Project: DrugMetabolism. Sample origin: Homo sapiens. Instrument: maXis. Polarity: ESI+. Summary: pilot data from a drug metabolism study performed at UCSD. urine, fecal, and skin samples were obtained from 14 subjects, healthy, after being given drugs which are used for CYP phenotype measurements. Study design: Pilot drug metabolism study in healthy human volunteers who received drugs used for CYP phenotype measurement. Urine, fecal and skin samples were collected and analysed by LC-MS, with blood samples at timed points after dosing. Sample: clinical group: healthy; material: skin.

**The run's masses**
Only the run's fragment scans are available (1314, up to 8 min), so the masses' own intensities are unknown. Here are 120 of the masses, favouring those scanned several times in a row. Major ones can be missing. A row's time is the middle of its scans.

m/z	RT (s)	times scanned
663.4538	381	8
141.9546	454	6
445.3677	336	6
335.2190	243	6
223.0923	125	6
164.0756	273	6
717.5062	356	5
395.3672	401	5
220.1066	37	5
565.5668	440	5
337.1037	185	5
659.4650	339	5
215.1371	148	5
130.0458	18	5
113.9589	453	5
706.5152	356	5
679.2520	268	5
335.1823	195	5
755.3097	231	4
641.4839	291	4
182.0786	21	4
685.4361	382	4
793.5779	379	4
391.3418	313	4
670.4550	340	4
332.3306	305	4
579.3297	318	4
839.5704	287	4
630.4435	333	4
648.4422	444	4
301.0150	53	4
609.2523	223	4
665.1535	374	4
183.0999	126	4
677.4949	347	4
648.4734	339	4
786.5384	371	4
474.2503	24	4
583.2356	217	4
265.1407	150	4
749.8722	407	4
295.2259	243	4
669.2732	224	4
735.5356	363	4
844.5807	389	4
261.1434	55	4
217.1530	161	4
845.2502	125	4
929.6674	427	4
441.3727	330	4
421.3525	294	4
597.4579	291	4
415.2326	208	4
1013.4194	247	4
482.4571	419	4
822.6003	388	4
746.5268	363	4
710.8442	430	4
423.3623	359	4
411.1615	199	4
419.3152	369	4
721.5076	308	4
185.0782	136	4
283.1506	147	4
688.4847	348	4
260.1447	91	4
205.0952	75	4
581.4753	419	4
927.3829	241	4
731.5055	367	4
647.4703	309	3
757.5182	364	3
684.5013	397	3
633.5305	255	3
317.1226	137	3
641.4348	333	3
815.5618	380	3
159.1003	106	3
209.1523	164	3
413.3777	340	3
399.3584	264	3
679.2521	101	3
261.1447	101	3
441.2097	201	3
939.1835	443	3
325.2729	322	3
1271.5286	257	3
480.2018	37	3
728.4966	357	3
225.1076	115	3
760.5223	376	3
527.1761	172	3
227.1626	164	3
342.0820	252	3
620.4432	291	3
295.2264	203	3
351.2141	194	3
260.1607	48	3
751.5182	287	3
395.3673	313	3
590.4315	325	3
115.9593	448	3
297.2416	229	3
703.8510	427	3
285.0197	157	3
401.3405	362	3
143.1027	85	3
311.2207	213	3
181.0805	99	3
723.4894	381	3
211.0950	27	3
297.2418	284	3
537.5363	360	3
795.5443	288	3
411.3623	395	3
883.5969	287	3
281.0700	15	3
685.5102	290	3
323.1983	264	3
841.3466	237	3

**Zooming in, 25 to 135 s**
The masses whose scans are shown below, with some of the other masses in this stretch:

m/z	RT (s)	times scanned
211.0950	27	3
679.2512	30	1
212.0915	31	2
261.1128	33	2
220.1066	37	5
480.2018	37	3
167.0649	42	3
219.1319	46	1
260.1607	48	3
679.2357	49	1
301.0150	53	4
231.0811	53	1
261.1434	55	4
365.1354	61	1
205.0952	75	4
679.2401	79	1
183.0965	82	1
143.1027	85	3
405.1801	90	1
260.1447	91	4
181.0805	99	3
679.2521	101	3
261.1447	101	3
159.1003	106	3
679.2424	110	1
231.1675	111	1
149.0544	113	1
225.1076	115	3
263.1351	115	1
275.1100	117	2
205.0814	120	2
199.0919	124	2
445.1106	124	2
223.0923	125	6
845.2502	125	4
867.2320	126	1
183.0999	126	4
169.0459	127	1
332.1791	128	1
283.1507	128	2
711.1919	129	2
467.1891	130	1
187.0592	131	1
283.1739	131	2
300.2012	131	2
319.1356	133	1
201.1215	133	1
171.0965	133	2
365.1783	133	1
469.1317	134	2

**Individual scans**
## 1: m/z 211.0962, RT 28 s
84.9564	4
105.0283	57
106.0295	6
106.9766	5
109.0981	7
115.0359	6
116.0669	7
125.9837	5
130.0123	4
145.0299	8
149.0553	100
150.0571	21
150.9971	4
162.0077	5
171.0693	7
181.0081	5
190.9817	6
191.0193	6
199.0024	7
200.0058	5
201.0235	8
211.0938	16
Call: Ion formula C11H15O4+; adduct and structure open. This scan alone may not settle the call. Much of the strong signal is not assigned to this ion.

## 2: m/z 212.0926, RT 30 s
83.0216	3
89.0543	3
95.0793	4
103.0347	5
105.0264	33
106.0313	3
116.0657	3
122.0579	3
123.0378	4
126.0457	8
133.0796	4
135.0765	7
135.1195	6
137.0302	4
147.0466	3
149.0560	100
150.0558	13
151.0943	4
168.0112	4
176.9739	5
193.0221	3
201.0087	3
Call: Best ion formula, uncertain: C10H14NO4+. Much of the strong signal is not assigned to this ion.

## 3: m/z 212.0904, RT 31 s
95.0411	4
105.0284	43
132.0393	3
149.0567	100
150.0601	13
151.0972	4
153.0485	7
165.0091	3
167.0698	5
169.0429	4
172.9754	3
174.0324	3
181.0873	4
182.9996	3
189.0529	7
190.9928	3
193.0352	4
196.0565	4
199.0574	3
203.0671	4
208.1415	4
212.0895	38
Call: Best ion formula, uncertain: C10H14NO4+. Much of the strong signal is not assigned to this ion.

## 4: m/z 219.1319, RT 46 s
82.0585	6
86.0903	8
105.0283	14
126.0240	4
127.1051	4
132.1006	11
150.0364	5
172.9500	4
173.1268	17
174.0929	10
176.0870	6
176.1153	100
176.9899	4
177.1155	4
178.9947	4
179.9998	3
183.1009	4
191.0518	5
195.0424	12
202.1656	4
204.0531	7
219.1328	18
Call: C9H19N2O4+; most likely C9H18N2O4 as [M+H]+. No structure assigned. This scan alone may not settle the call. Estimated probability 0.90.
Peak formulas, by exact mass: 219.1328 precursor; 173.1268 C8H17N2O2+; 132.1006 C6H14NO2+; 105.0283 C2H5N2O3+
Ranked candidates for C9H18N2O4 [M+H]+: Serylleucine, CC(C)CC(NC(=O)C(N)CO)C(=O)O (0.18); something else (0.82)

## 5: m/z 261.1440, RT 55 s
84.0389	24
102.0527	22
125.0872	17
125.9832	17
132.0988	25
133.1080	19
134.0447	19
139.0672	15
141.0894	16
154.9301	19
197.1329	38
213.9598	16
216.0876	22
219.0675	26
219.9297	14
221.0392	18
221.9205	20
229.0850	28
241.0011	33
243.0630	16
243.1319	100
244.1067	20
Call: Best ion formula, uncertain: C11H21N2O5+. This scan alone may not settle the call.

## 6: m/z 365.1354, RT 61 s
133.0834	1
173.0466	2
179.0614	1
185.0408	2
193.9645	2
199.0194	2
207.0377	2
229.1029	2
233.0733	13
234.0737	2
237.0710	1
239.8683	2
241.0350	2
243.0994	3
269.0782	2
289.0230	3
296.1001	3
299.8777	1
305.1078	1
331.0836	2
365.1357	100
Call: Ion formula C20H22NaO5+; adduct and structure open. Another ion of the same compound would help confirm this.

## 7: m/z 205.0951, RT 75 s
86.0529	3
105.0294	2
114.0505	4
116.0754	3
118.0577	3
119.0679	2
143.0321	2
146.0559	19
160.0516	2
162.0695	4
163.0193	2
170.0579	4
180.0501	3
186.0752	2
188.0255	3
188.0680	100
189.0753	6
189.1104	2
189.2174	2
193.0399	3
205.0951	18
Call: Tentatively Tryptophan, NC(Cc1c[nH]c2ccccc12)C(=O)O (C11H12N2O2, [M+H]+). This scan alone may not settle the call. Estimated probability 0.63.
Peak formulas, by exact mass: 205.0951 precursor; 188.0680 C11H10NO2+
Ranked candidates for C11H12N2O2 [M+H]+: Tryptophan, NC(Cc1c[nH]c2ccccc12)C(=O)O (0.63); something else (0.37)

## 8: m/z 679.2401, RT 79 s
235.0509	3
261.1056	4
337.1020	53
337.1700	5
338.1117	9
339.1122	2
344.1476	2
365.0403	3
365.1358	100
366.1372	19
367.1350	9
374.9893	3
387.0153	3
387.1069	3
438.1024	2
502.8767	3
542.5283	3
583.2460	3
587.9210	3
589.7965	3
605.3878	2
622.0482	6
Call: Best ion formula, uncertain: C35H35N8O5S+. This scan alone may not settle the call. Estimated probability 0.59.
Ranked candidates for C35H34N8O5S [M+H]+: [C-]#[N+]C(=Cc1cc2c(s1)-c1ccc(N(C)CCOC(=O)NCc3ccc(COc4nc(N)nc5nc[nH]c45)cc3)cc1C2(C)C)C(=O)OC (0.09); COC(=O)C(C#N)=Cc1cc2c(s1)-c1ccc(N(C)CCOC(=O)NCc3ccc(COc4nc(N)nc5nc[nH]c45)cc3)cc1C2(C)C (0.04); something else (0.87)

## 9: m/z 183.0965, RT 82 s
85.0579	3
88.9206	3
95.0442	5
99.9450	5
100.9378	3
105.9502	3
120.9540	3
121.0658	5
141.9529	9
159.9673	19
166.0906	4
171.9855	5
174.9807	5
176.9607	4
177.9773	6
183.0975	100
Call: Likely inorganic or metal-containing ion. This scan alone may not settle the call. Estimated probability 0.78.

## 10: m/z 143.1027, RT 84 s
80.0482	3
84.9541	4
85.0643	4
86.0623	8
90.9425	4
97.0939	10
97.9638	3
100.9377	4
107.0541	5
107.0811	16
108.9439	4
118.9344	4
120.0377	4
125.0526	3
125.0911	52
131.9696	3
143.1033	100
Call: Best ion formula, uncertain: C6H16NaO2+. Another ion of the same compound would help confirm this.

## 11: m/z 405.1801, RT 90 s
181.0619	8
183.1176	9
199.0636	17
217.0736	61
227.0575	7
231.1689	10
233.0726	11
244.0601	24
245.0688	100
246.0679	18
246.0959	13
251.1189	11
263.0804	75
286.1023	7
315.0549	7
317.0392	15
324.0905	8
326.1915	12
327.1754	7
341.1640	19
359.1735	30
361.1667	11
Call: Best ion formula, uncertain: C24H25N2O4+. This scan alone may not settle the call. Estimated probability 0.76.
Peak formulas, by exact mass: 359.1735 C23H23N2O2+; 341.1640 C23H21N2O+; 263.0804 C16H11N2O2+; 251.1189 C16H15N2O+; 245.0688 C16H9N2O+; 244.0601 C13H10NO4+; 217.0736 C15H9N2+; 183.1176 C14H15+; 181.0619 C8H9N2O3+

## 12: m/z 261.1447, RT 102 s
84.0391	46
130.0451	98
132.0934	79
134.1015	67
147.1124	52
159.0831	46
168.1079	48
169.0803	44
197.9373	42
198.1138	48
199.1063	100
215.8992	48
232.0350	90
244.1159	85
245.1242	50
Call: Best ion formula, uncertain: C11H21N2O5+. This scan alone may not settle the call.

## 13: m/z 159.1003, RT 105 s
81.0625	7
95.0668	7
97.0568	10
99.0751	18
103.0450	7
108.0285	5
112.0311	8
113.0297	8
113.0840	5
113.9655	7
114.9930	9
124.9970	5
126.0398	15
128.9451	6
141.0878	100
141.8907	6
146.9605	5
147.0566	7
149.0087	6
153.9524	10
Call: Ion formula C8H15O3+; adduct and structure open. This scan alone may not settle the call.

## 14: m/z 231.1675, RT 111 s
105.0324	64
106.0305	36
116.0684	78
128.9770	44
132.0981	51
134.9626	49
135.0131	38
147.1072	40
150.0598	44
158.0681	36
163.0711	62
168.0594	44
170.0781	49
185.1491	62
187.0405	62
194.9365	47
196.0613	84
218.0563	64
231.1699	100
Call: Best ion formula, uncertain: C11H23N2O3+. This scan alone may not settle the call. Much of the strong signal is not assigned to this ion.

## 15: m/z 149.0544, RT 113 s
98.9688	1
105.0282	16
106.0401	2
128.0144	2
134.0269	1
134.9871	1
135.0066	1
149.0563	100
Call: Formula candidates: C4H9N2O4+, score 0.18.

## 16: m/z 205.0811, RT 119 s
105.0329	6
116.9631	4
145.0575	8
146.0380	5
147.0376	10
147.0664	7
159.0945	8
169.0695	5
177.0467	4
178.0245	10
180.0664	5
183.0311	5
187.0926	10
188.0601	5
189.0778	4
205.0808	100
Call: Best ion formula, uncertain: C10H14NaO3+. This scan alone may not settle the call.

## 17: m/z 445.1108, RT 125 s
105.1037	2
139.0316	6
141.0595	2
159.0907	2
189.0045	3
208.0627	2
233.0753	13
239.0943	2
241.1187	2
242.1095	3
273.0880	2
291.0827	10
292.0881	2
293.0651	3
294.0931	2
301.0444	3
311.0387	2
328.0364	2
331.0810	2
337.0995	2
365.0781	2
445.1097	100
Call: C20H22NaO10+; most likely C20H22O10 as [M+Na]+. No structure assigned. Another ion of the same compound would help confirm this. Estimated probability 0.85.
Peak formulas, by exact mass: 445.1097 precursor; 337.0995 C18H18NaO5+; 331.0810 C17H15O7+; 293.0651 C14H13O7+; 233.0753 C11H14NaO4+

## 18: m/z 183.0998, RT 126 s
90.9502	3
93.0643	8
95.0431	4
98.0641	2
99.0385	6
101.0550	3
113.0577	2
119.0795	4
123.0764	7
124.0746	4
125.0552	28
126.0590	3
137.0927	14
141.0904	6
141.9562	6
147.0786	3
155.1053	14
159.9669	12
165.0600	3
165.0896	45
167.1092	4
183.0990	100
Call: Best ion formula, uncertain: C10H15O3+.

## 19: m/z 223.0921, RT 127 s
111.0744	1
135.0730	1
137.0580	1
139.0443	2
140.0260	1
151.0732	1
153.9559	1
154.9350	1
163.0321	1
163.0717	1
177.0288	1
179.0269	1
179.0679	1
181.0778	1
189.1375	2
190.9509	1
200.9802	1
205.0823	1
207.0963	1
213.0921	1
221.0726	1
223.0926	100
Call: Best ion formula, uncertain: C10H16NaO4+. This scan alone may not settle the call.

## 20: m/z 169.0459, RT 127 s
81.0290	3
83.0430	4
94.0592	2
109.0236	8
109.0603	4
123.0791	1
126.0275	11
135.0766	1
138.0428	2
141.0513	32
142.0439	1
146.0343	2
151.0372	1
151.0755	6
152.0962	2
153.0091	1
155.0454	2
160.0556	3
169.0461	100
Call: Best ion formula, uncertain: C6H10NaO4+. This scan alone may not settle the call. Estimated probability 0.69.
Peak formulas, by exact mass: 169.0461 precursor; 141.0513 C5H10NaO3+; 81.0290 C3H6NaO+

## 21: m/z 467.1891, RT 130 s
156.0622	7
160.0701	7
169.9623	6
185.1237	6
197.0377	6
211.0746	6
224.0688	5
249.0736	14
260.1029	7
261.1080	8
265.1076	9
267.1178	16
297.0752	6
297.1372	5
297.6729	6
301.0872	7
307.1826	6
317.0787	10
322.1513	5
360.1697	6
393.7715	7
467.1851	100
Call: Best ion formula, uncertain: C21H32NaO10+. Another ion of the same compound would help confirm this.

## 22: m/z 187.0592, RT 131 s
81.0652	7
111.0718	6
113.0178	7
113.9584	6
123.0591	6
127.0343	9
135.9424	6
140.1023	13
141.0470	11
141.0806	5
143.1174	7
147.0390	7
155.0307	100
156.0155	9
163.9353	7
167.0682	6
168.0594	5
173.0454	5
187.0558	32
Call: Ion formula C8H11O5+; adduct and structure open. This scan alone may not settle the call. Much of the strong signal is not assigned to this ion.

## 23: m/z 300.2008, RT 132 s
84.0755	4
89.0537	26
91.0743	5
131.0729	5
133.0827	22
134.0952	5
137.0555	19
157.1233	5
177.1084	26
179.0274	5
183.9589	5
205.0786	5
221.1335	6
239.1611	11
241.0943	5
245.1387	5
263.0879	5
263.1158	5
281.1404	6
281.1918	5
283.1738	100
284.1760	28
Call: Best ion formula, uncertain: C12H30NO7+. Another ion of the same compound would help confirm this. Much of the strong signal is not assigned to this ion.

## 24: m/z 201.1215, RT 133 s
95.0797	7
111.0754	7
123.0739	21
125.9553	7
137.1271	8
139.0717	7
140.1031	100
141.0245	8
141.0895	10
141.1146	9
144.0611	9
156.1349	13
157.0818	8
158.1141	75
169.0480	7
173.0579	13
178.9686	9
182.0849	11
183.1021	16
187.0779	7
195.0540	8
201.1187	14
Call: Ion formula C9H17N2O3+; adduct and structure open. This scan alone may not settle the call. Much of the strong signal is not assigned to this ion.

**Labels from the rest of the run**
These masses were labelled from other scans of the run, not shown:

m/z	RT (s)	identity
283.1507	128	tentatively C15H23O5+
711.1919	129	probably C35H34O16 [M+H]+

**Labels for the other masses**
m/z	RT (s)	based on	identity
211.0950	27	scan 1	probably C11H15O4+ (the spectrum may be mixed)
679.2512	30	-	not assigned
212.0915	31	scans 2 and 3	tentatively C10H14NO4+ (the spectrum may be mixed)
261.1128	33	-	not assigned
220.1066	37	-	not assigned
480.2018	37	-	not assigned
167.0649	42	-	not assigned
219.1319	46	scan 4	probably C9H18N2O4 [M+H]+
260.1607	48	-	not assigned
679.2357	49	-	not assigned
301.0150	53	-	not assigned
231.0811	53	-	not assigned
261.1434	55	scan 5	tentatively C11H21N2O5+
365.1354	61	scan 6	probably C20H22NaO5+
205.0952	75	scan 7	tentatively Tryptophan, C11H12N2O2 [M+H]+
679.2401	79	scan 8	tentatively C35H35N8O5S+
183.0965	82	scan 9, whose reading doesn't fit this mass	not assigned
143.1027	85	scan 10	tentatively C6H16NaO2+
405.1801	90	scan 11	tentatively C24H25N2O4+
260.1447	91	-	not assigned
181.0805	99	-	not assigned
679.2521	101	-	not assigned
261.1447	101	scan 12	tentatively C11H21N2O5+
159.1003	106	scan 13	probably C8H15O3+
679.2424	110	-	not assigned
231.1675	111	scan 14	tentatively C11H23N2O3+ (the spectrum may be mixed)
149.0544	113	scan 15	not assigned
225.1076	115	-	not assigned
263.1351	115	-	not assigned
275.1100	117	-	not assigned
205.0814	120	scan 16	tentatively C10H14NaO3+
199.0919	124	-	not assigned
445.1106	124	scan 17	probably C20H22O10 [M+Na]+
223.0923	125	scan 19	tentatively C10H16NaO4+
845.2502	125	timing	probably [2M+H]+ of the molecule that gives 445.1106 (C20H22O10)
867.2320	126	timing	probably [2M+Na]+ of the molecule that gives 445.1106 (C20H22O10)
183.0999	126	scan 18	tentatively C10H15O3+
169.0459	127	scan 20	tentatively C6H10NaO4+
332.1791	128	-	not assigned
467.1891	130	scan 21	tentatively C21H32NaO10+
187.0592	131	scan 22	probably C8H11O5+ (the spectrum may be mixed)
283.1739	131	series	probably a PEG-type polymer or detergent, in a series 44.026 Da apart in neutral mass
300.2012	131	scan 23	tentatively C12H30NO7+ (the spectrum may be mixed)
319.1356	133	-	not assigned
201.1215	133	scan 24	probably C9H17N2O3+ (the spectrum may be mixed)
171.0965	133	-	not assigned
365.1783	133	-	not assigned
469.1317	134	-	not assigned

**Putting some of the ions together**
- At 124 s, 3 masses probably come from one molecule, C20H22O10: 445.1106 [M+Na]+, 845.2502 [2M+H]+ and 867.2320 [2M+Na]+.